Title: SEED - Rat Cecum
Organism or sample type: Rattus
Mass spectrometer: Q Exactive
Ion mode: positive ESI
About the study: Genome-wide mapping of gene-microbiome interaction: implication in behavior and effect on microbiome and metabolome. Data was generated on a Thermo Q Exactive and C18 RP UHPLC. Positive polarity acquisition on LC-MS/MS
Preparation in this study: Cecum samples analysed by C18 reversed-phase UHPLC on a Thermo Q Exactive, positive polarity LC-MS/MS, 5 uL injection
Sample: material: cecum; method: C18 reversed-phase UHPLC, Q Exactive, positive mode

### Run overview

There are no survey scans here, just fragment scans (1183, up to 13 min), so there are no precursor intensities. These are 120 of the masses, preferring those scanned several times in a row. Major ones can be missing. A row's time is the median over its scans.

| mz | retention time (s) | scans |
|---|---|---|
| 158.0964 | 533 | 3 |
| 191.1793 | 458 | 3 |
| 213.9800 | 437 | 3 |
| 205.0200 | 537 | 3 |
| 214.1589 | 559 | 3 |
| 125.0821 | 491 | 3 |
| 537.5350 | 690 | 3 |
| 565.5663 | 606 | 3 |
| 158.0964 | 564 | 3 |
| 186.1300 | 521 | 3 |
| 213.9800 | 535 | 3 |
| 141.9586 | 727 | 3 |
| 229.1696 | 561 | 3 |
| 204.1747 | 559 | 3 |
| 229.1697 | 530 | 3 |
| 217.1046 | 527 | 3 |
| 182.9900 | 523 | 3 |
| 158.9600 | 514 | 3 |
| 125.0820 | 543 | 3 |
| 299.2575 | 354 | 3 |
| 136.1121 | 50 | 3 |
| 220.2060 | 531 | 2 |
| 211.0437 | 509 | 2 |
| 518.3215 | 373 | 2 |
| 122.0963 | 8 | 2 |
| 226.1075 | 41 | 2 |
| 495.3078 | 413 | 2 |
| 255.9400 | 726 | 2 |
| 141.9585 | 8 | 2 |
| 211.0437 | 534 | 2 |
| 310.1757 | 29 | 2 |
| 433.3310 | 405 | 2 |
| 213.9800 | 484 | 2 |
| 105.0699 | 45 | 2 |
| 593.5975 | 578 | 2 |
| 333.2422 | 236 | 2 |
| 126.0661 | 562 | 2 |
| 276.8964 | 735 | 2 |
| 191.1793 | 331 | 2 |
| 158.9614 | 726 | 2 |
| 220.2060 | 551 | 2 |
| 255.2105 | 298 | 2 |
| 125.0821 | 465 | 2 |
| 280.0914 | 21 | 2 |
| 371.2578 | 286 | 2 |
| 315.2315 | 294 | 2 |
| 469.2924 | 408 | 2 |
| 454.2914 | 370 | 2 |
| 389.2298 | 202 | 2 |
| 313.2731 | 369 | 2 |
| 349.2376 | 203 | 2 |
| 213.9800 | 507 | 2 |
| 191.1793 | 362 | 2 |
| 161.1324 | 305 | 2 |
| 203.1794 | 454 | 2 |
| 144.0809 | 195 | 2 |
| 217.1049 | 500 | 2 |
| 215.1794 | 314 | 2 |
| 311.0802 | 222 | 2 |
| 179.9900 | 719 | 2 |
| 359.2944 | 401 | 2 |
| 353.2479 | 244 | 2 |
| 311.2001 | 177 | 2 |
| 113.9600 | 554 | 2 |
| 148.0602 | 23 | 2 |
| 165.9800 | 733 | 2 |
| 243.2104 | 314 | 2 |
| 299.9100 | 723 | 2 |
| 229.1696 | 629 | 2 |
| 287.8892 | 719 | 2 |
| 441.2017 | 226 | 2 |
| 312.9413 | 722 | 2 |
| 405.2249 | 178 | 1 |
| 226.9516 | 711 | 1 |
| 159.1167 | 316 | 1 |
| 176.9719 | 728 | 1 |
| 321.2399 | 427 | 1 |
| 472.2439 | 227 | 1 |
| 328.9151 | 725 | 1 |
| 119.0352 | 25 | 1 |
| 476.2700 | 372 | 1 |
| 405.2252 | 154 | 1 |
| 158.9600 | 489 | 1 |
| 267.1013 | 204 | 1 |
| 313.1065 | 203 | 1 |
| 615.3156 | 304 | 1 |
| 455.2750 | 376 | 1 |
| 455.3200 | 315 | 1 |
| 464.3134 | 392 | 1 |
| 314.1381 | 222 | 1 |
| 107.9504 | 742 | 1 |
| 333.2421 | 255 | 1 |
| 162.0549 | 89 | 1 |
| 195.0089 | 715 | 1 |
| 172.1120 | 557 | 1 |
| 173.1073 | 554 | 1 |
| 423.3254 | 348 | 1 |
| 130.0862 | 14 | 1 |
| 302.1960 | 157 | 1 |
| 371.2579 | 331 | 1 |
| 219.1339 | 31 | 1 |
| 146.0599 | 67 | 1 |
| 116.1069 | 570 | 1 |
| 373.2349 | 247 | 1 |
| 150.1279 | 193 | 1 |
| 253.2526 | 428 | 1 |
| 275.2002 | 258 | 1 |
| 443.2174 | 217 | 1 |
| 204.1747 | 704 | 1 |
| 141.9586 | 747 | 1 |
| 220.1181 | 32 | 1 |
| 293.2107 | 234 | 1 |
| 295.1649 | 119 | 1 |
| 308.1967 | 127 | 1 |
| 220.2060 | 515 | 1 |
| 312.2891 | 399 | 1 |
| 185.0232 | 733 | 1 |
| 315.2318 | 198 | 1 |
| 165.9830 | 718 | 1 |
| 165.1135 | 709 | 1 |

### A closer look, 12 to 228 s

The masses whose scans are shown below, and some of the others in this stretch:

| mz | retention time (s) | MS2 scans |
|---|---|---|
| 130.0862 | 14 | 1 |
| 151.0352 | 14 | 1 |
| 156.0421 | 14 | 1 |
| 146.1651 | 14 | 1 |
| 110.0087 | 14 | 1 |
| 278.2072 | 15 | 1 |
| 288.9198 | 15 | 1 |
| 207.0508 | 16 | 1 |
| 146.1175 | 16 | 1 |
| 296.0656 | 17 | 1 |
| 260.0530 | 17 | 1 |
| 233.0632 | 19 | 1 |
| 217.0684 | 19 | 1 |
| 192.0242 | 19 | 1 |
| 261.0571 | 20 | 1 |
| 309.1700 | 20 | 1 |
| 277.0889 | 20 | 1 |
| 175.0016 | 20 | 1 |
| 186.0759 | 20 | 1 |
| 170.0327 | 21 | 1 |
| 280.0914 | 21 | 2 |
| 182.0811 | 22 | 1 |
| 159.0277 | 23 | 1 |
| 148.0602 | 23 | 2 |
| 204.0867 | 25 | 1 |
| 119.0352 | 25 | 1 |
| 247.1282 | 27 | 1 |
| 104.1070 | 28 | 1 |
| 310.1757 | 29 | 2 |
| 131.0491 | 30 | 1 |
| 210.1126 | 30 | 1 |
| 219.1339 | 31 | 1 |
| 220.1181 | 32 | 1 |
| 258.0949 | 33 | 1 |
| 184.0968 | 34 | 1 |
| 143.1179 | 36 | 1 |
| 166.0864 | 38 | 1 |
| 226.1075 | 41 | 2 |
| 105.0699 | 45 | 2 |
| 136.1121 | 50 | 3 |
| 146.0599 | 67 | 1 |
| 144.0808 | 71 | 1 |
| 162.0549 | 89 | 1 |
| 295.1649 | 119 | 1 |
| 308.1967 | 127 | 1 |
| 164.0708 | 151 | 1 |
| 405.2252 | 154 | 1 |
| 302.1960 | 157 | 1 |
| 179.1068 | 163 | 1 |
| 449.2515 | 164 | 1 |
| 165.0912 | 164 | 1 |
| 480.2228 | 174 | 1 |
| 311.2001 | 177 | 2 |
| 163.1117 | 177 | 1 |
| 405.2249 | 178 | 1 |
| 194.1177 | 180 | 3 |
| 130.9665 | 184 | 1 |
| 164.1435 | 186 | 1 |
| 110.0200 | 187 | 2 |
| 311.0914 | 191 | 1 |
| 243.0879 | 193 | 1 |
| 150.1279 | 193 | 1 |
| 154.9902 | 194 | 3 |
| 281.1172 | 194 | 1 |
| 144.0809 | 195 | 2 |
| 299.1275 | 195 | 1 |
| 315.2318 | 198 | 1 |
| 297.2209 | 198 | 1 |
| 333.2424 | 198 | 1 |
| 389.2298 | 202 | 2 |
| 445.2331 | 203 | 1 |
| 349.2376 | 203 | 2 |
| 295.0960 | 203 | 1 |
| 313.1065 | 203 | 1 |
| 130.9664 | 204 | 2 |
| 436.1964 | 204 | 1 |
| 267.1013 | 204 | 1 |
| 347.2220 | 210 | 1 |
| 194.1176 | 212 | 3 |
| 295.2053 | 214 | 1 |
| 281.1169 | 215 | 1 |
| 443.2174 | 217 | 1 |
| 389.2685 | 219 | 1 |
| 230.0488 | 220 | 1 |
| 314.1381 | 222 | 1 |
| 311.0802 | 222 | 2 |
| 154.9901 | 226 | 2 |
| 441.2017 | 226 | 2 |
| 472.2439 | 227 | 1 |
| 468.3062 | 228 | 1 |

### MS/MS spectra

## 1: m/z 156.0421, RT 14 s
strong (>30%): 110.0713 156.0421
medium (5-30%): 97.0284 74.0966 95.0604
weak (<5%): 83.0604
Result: Reads as inorganic or metal-containing ion. This scan alone may not settle the call. Confidence 0.78.

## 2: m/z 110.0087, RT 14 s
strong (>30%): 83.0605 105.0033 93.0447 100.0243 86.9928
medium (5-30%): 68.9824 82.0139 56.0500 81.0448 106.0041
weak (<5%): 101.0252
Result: Reads as magnesium adduct ion (MgC3H4NO2+). Confidence 0.80.

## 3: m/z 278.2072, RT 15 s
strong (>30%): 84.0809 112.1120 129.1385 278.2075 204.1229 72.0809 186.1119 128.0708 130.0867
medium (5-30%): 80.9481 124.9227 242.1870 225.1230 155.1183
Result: C12H28N3O4+; most likely C12H27N3O4 as [M+H]+. No structure assigned. Confidence 0.72.
Structure candidates for C12H27N3O4 [M+H]+, most likely first:
  NCCCNCCCCNCC(=O)C(O)C(O)CO (in silico), p=0.07
  NCCCNCCCCNC(=O)CC(O)C(O)CO (in silico), p=0.05
  something else, p=0.88
Assigned peaks:
  278.2075 C12H28N3O4+ (precursor)
  242.1870 C12H24N3O2+ loss of 2 H2O
  204.1229 C9H18NO4+ loss of C3H10N2
  186.1119 C9H16NO3+
  130.0867 C6H12NO2+
  129.1385 C7H17N2+
  128.0708 C6H10NO2+
  112.1120 C7H14N+
  84.0809 C5H10N+
  72.0809 C4H10N+

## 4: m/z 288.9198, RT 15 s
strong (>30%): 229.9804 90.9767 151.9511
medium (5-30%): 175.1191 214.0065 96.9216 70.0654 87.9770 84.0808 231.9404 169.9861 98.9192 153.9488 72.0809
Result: Reads as inorganic or metal-containing ion. Confidence 0.80.

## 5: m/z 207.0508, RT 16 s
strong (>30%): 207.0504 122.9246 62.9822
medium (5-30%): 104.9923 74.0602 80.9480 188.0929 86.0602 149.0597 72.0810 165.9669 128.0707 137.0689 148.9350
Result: By mass alone: 128.0707 C6H10NO2+, 86.0602 C4H8NO+.

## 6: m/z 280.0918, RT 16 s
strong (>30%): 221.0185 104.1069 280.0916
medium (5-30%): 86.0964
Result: Glycero-3-phosphocholine, C[N+](C)(C)CCOP(=O)([O-])OCC(O)CO; C8H20NO6P, [M+Na]+. No standard was run. Confidence 0.98. Likely class: Glycerophospholipids.
Structure candidates for C8H20NO6P [M+Na]+, most likely first:
  Glycero-3-phosphocholine, C[N+](C)(C)CCOP(=O)([O-])OCC(O)CO, p=0.98
  something else, p=0.02
Assigned peaks:
  280.0916 C8H20NNaO6P+ (precursor)
  221.0185 C5H11NaO6P+ (*CCOP(=O)([O-])OCC(O)CO)
  104.1069 C5H14NO+ choline
  86.0964 C5H12N+

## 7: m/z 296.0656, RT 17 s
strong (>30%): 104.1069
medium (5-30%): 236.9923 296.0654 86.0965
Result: Elutes with scan 6, and together they fit one molecule, C8H20NO6P, as [M+Na]+ there and [M+K]+ here. [M+K]+ of C8H20NO6P, probably Glycero-3-phosphocholine, C[N+](C)(C)CCOP(=O)([O-])OCC(O)CO. Confidence 0.87.
Structure candidates for C8H20NO6P [M+K]+, most likely first:
  Glycero-3-phosphocholine, C[N+](C)(C)CCOP(=O)([O-])OCC(O)CO, p=0.87
  something else, p=0.13
Assigned peaks:
  296.0654 C8H20KNO6P+ (precursor)
  236.9923 C5H11KO6P+ (*CCOP(=O)([O-])OCC(O)CO)
  104.1069 C5H14NO+ choline
  86.0965 C5H12N+

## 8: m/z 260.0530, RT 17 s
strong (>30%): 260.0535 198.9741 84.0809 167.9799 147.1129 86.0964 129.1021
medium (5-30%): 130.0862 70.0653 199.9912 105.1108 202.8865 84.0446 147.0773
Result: Ion formula probably C11H11NNaO5+. Another ion of the same compound would help confirm this. Some main peaks are unassigned, so the spectrum may be mixed.

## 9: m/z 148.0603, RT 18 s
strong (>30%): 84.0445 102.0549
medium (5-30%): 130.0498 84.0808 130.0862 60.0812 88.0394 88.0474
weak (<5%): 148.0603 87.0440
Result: [M+H]+ of glutamic acid (C5H9NO4); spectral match. C(CC(=O)O)C(N)C(=O)O Stereochemistry is not determined.
Assigned peaks:
  148.0603 C5H10NO4+ (precursor)
  130.0498 C5H8NO3+ loss of H2O
  102.0549 C4H8NO2+ loss of CH2O2
  84.0445 C4H6NO+ loss of CH2O2 + H2O

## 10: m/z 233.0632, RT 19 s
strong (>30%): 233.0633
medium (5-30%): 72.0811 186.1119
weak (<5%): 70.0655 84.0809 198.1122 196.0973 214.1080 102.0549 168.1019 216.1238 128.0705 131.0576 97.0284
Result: By mass alone: 128.0705 C6H10NO2+, 102.0549 C4H8NO2+, 97.0284 C5H5O2+, 70.0655 C4H8N+. Often a marker: 70.0655 (proline immonium); isomers are possible.

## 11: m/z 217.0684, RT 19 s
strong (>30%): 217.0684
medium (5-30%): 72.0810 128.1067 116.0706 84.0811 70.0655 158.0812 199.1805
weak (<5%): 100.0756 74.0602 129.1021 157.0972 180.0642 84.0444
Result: By mass alone: 84.0444 C4H6NO+, 74.0602 C3H8NO+, 70.0655 C4H8N+. Often a marker: 70.0655 (proline immonium); isomers are possible.

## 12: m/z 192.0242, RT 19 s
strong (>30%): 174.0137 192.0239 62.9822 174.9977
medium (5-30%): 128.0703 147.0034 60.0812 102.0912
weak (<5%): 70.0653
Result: Comes out with scan 9, and the two masses fit one molecule, C5H9NO4, as [M+H]+ there and [M+2Na-H]+ here. Without that clue: Precursor loses NH3 to 174.9977, H2O to 174.0137, CH3NO to 147.0034, C5H7NO3 to 62.9822.

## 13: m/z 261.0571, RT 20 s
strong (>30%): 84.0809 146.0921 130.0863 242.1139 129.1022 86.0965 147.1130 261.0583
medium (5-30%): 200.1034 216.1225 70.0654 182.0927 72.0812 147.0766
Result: Not annotated.

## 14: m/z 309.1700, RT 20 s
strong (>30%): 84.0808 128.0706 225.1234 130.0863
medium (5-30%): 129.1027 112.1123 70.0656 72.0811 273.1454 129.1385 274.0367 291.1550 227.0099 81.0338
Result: By mass alone: 130.0863 C6H12NO2+, 129.1385 C7H17N2+, 129.1027 C6H13N2O+, 128.0706 C6H10NO2+, 112.1123 C7H14N+, 84.0808 C5H10N+, 81.0338 C5H5O+, 72.0811 C4H10N+. Often a marker: 84.0808 (lysine or pipecolate immonium); isomers are possible.

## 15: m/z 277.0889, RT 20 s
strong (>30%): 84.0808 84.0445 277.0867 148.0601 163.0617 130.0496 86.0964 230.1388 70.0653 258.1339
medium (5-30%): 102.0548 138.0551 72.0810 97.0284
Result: By mass alone: 148.0601 C5H10NO4+, 138.0551 C7H8NO2+, 130.0496 C5H8NO3+, 102.0548 C4H8NO2+, 97.0284 C5H5O2+, 86.0964 C5H12N+, 84.0808 C5H10N+, 84.0445 C4H6NO+, 72.0810 C4H10N+, 70.0653 C4H8N+. Often a marker: 86.0964 (leucine or isoleucine immonium), 84.0808 (lysine or pipecolate immonium), 84.0445 (glutamate or glutamine fragment); isomers are possible.

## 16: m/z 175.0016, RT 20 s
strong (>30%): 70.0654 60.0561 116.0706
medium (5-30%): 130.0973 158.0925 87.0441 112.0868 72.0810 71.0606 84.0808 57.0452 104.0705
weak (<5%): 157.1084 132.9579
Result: Ion formula probably C5H4KN4O+. Another ion of the same compound would help confirm this. Some main peaks are unassigned, so the spectrum may be mixed.

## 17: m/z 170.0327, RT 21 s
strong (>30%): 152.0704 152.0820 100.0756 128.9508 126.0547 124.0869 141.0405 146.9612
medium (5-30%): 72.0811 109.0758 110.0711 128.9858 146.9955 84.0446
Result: Reads as inorganic or metal-containing ion. This scan alone may not settle the call. Confidence 0.78.

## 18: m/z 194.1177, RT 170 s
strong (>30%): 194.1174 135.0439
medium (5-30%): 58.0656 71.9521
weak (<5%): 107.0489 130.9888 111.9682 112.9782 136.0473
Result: C11H16NO2+; most likely C11H16NO2 as [M]+. No structure assigned. Confidence 0.81.
Structure candidates for C11H16NO2 [M]+, most likely first:
  (4-carboxyphenyl)methyl-trimethylazanium, C[N+](C)(C)Cc1ccc(C(=O)O)cc1, p=0.48
  (3-carboxyphenyl)methyl-trimethylazanium, C[N+](C)(C)Cc1cccc(C(=O)O)c1, p=0.03
  something else, p=0.49
Assigned peaks:
  194.1174 C11H16NO2+ (precursor)
  135.0439 C8H7O2+ loss of C3H9N
  107.0489 C7H7O+ loss of C4H9NO
  58.0656 C3H8N+

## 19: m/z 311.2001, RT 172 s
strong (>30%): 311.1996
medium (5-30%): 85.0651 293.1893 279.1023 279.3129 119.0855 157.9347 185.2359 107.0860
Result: C21H27O2+; most likely C21H26O2 as [M+H]+. No structure assigned. Confidence 0.74.
Structure candidates for C21H26O2 [M+H]+, most likely first:
  CC(=O)C1CCC2=C3C=CC4=CC(=O)CCC4(C)C3CCC21C, p=0.38
  CC12CCC3C4CCC(=O)C=C4C=CC3C1CCC21C=CCO1, p=0.06
  CC12CCC3C4=C(C=CC3C1CCC21C=CCO1)CC(=O)CC4, p=0.05
  something else, p=0.51
Assigned peaks:
  311.1996 C21H27O2+ (precursor)
  293.1893 C21H25O+ loss of H2O
  119.0855 C9H11+
  107.0860 C8H11+
  85.0651 C5H9O+

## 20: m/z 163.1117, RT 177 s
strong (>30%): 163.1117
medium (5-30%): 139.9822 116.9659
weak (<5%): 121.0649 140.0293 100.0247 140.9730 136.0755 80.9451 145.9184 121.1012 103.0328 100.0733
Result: Ion formula probably C11H15O+. This scan alone may not settle the call.

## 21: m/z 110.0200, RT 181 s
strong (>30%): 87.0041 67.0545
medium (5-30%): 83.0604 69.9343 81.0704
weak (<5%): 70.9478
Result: Reads as inorganic or metal-containing ion. This scan alone may not settle the call. Confidence 0.90.

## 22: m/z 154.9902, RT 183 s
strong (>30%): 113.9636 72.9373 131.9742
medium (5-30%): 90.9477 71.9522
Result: Reads as inorganic or metal-containing ion. Confidence 0.80.

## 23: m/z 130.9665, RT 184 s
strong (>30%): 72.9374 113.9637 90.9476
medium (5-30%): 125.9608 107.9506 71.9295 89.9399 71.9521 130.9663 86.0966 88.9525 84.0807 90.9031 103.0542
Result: Reads as inorganic or metal-containing ion. Confidence 0.80.

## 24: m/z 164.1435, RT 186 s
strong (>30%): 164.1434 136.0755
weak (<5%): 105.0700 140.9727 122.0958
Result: Ion formula probably C11H18N+.

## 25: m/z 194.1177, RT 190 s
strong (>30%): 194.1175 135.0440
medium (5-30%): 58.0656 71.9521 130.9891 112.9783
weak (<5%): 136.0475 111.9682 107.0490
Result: C11H16NO2+; most likely C11H16NO2 as [M]+. No structure assigned. Confidence 0.81.
Structure candidates for C11H16NO2 [M]+, most likely first:
  (4-carboxyphenyl)methyl-trimethylazanium, C[N+](C)(C)Cc1ccc(C(=O)O)cc1, p=0.48
  (3-carboxyphenyl)methyl-trimethylazanium, C[N+](C)(C)Cc1cccc(C(=O)O)c1, p=0.03
  something else, p=0.49
Assigned peaks:
  194.1175 C11H16NO2+ (precursor)
  135.0440 C8H7O2+ loss of C3H9N
  107.0490 C7H7O+ loss of C4H9NO
  58.0656 C3H8N+

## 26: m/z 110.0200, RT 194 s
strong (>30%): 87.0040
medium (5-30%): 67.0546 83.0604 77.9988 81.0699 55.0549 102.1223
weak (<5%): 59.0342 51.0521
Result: Reads as inorganic or metal-containing ion. This scan alone may not settle the call. Confidence 0.90.

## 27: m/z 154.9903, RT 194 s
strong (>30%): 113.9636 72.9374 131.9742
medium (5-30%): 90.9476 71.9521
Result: Reads as inorganic or metal-containing ion. Confidence 0.80.

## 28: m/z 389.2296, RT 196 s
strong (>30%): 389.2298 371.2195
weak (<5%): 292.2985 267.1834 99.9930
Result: C21H34NaO5+; most likely C21H34O5 as [M+Na]+. No structure assigned. Confidence 0.77.
Structure candidates for C21H34O5 [M+Na]+, most likely first:
  Arbaprostil, CCCCCC(C)(O)C=CC1C(O)CC(=O)C1CC=CCCCC(=O)O, p=0.32
  15(R)-15-methyl Prostaglandin D2, CCCCCC(C)(O)C=CC1C(=O)CC(O)C1CC=CCCCC(=O)O, p=0.03
  something else, p=0.65
Assigned peaks:
  389.2298 C21H34NaO5+ (precursor)
  371.2195 C21H32NaO4+ loss of H2O

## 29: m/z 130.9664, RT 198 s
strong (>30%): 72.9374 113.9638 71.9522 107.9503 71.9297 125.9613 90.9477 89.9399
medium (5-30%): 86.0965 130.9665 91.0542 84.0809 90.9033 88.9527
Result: Reads as inorganic or metal-containing ion. Confidence 0.80.

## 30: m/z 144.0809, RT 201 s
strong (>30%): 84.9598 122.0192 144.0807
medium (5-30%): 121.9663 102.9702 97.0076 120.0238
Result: Composition C10H10N+; not identified further. May be an in-source fragment. Some main peaks are unassigned, so the spectrum may be mixed.

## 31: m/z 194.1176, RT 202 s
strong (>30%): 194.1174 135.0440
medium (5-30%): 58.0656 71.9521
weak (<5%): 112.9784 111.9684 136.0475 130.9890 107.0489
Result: C11H16NO2+; most likely C11H16NO2 as [M]+. No structure assigned. Confidence 0.81.
Structure candidates for C11H16NO2 [M]+, most likely first:
  (4-carboxyphenyl)methyl-trimethylazanium, C[N+](C)(C)Cc1ccc(C(=O)O)cc1, p=0.48
  (3-carboxyphenyl)methyl-trimethylazanium, C[N+](C)(C)Cc1cccc(C(=O)O)c1, p=0.03
  something else, p=0.49
Assigned peaks:
  194.1174 C11H16NO2+ (precursor)
  135.0440 C8H7O2+ loss of C3H9N
  107.0489 C7H7O+ loss of C4H9NO
  58.0656 C3H8N+

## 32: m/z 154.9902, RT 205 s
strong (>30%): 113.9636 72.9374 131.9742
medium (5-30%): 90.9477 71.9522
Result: Reads as inorganic or metal-containing ion. Confidence 0.80.

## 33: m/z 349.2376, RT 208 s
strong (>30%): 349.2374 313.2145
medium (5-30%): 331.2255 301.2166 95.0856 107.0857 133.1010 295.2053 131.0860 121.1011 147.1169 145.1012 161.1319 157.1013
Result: C21H33O4+; most likely C21H32O4 as [M+H]+. No structure assigned. Confidence 0.72.
Structure candidates, most likely first:
  Alfadolone, CC12CC(=O)C3C(CCC4CC(O)CCC43C)C1CCC2C(=O)CO as [M+H]+, p=0.48
  CC12CCC(O)CC1CCC1C2C(O)CC2(C)C1CCC2(O)C(=O)CO as [M+H-H2O]+, p=0.16
  CC(=O)C1CCC2C1(C)CCC1C23CCC2(O)CC(O)CCC12CO3 as [M+H]+, p=0.08
  CC(=O)C1CCC2C3CCC4CC(O)C(O)CC4(C)C3C(=O)CC12C as [M+H]+, p=0.06
  CC(=O)C1(O)CCC2C3CCC4CC(O)CCC4(C)C3C(=O)CC21C as [M+H]+, p=0.04
  something else, p=0.18
Assigned peaks:
  349.2374 C21H33O4+ (precursor)
  331.2255 C21H31O3+ loss of H2O
  301.2166 C20H29O2+ loss of CH4O2
  295.2053 C21H27O+ loss of 3 H2O
  161.1319 C12H17+
  157.1013 C12H13+
  147.1169 C11H15+
  145.1012 C11H13+
  133.1010 C10H13+
  131.0860 C10H11+
  121.1011 C9H13+
  107.0857 C8H11+
  95.0856 C7H11+

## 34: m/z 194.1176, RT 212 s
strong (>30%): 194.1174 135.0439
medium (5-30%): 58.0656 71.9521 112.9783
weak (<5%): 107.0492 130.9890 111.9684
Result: C11H16NO2+; most likely C11H16NO2 as [M]+. No structure assigned. Confidence 0.81.
Structure candidates for C11H16NO2 [M]+, most likely first:
  (4-carboxyphenyl)methyl-trimethylazanium, C[N+](C)(C)Cc1ccc(C(=O)O)cc1, p=0.48
  (3-carboxyphenyl)methyl-trimethylazanium, C[N+](C)(C)Cc1cccc(C(=O)O)c1, p=0.03
  something else, p=0.49
Assigned peaks:
  194.1174 C11H16NO2+ (precursor)
  135.0439 C8H7O2+ loss of C3H9N
  107.0492 C7H7O+ loss of C4H9NO
  58.0656 C3H8N+

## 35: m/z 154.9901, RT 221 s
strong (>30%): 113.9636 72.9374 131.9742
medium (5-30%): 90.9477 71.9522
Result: Reads as inorganic or metal-containing ion. Confidence 0.80.

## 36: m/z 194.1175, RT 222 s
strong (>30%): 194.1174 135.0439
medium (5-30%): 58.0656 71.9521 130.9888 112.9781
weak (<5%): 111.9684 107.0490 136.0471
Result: C11H16NO2+; most likely C11H16NO2 as [M]+. No structure assigned. Confidence 0.81.
Structure candidates for C11H16NO2 [M]+, most likely first:
  (4-carboxyphenyl)methyl-trimethylazanium, C[N+](C)(C)Cc1ccc(C(=O)O)cc1, p=0.48
  (3-carboxyphenyl)methyl-trimethylazanium, C[N+](C)(C)Cc1cccc(C(=O)O)c1, p=0.03
  something else, p=0.49
Assigned peaks:
  194.1174 C11H16NO2+ (precursor)
  135.0439 C8H7O2+ loss of C3H9N
  107.0490 C7H7O+ loss of C4H9NO
  58.0656 C3H8N+

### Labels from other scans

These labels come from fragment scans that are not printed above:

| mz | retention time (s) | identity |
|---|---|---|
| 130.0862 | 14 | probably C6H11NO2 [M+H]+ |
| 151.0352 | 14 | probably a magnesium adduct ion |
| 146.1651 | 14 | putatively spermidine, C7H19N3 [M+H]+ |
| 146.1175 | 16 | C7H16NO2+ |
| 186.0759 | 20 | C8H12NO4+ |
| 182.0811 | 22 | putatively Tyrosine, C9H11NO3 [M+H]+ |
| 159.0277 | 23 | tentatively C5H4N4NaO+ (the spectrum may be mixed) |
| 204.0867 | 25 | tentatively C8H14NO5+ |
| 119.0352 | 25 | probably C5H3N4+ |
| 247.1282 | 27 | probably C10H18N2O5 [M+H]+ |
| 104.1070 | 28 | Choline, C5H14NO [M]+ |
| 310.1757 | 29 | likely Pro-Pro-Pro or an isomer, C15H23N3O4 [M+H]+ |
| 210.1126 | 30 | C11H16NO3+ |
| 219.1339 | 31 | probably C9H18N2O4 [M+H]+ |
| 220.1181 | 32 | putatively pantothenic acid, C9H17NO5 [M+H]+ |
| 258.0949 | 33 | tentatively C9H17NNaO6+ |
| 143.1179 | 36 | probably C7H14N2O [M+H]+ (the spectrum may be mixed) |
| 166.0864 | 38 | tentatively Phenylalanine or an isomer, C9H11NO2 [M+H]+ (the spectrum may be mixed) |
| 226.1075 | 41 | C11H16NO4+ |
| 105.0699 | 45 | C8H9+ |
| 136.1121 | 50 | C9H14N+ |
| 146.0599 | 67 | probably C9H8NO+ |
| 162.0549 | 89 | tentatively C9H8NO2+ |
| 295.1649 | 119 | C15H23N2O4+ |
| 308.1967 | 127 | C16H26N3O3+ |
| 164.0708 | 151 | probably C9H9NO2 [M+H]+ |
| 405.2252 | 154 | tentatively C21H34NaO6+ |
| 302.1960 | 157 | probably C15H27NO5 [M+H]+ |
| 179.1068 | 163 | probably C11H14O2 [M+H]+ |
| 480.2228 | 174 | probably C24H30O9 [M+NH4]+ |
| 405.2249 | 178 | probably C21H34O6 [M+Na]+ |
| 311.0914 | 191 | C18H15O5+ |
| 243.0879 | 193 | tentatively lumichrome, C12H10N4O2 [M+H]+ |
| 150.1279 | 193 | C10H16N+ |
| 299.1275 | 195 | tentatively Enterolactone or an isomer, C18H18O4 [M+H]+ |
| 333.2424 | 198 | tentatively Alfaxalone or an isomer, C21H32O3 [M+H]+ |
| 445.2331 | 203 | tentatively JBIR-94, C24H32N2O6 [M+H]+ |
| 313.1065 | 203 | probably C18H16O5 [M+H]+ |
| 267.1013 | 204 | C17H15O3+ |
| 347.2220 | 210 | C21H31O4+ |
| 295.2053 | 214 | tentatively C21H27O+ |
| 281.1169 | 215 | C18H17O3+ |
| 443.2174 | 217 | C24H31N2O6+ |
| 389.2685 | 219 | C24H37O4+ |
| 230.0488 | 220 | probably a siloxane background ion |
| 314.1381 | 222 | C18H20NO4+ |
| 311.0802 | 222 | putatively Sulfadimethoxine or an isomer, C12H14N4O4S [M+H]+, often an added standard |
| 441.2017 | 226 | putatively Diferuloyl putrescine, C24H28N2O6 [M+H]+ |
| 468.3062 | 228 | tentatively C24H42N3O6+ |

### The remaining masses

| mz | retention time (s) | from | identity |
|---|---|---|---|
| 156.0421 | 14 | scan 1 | probably an inorganic or metal-containing ion |
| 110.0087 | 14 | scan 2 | probably a magnesium adduct ion |
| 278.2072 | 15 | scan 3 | probably C12H27N3O4 [M+H]+ |
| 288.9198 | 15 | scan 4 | probably an inorganic or metal-containing ion |
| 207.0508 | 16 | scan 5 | unlabelled |
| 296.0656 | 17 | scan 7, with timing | probably [M+K]+ of the molecule that gives 280.0914 (Glycero-3-phosphocholine) |
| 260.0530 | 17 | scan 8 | tentatively C11H11NNaO5+ (the spectrum may be mixed) |
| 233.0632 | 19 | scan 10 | unlabelled |
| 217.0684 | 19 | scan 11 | unlabelled |
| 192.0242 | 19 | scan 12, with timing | probably [M+2Na-H]+ of the molecule that gives 148.0602 (putatively glutamic acid) |
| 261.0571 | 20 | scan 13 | unlabelled |
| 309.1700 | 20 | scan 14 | unlabelled |
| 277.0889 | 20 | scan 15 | unlabelled |
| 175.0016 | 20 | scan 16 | tentatively C5H4KN4O+ (the spectrum may be mixed) |
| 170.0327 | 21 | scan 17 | probably an inorganic or metal-containing ion |
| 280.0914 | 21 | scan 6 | Glycero-3-phosphocholine, C8H20NO6P [M+Na]+ |
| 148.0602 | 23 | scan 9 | putatively glutamic acid, C5H9NO4 [M+H]+ |
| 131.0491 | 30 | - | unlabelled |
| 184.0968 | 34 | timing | probably [M+H-2H2O]+ of the molecule that gives 220.1181 (putatively pantothenic acid) |
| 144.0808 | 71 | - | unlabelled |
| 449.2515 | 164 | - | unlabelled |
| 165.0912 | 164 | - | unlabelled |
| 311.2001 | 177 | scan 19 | probably C21H26O2 [M+H]+ |
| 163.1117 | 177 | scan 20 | tentatively C11H15O+ |
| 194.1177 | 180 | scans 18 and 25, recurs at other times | probably C11H16NO2 [M]+ (perhaps background, or a peak's tail) |
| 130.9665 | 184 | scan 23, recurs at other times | probably an inorganic or metal-containing ion (perhaps background, or a peak's tail) |
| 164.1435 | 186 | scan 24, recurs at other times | tentatively C11H18N+ (perhaps background, or a peak's tail) |
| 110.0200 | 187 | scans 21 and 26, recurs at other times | probably an inorganic or metal-containing ion (perhaps background, or a peak's tail) |
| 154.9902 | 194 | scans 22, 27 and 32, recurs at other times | probably an inorganic or metal-containing ion (perhaps background, or a peak's tail) |
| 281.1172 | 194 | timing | probably [M+H-H2O]+ of the molecule that gives 299.1275 (tentatively Enterolactone or an isomer) |
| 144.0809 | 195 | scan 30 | probably C10H10N+ (the spectrum may be mixed) |
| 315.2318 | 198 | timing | probably [M+H-H2O]+ of the molecule that gives 333.2424 (tentatively Alfaxalone or an isomer) |
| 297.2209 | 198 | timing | probably [M+H-2H2O]+ of the molecule that gives 333.2424 (tentatively Alfaxalone or an isomer) |
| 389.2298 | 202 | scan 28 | probably C21H34O5 [M+Na]+ |
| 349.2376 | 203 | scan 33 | probably C21H32O4 [M+H]+ |
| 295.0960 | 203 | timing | probably [M+H-H2O]+ of the molecule that gives 313.1065 (C18H16O5) |
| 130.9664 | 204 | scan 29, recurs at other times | probably an inorganic or metal-containing ion (perhaps background, or a peak's tail) |
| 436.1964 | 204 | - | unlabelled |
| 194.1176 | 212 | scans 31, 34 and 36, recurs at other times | probably C11H16NO2 [M]+ (perhaps background, or a peak's tail) |
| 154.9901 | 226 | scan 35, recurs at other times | probably an inorganic or metal-containing ion (perhaps background, or a peak's tail) |
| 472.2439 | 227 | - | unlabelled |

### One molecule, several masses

- At 21 s, 2 masses probably come from one molecule, Glycero-3-phosphocholine (C8H20NO6P): 280.0914 [M+Na]+ and 296.0656 [M+K]+.
- At 23 s, 2 masses probably come from one molecule, putatively glutamic acid (C5H9NO4): 148.0602 [M+H]+ and 192.0242 [M+2Na-H]+.
- At 32 s, 2 masses probably come from one molecule, putatively pantothenic acid (C9H17NO5): 220.1181 [M+H]+ and 184.0968 [M+H-2H2O]+.
- At 195 s, 2 masses probably come from one molecule, tentatively Enterolactone or an isomer (C18H18O4): 299.1275 [M+H]+ and 281.1172 [M+H-H2O]+.
- At 198 s, 3 masses probably come from one molecule, tentatively Alfaxalone or an isomer (C21H32O3): 333.2424 [M+H]+, 315.2318 [M+H-H2O]+ and 297.2209 [M+H-2H2O]+.
- At 203 s, 2 masses probably come from one molecule, C18H16O5: 313.1065 [M+H]+ and 295.0960 [M+H-H2O]+.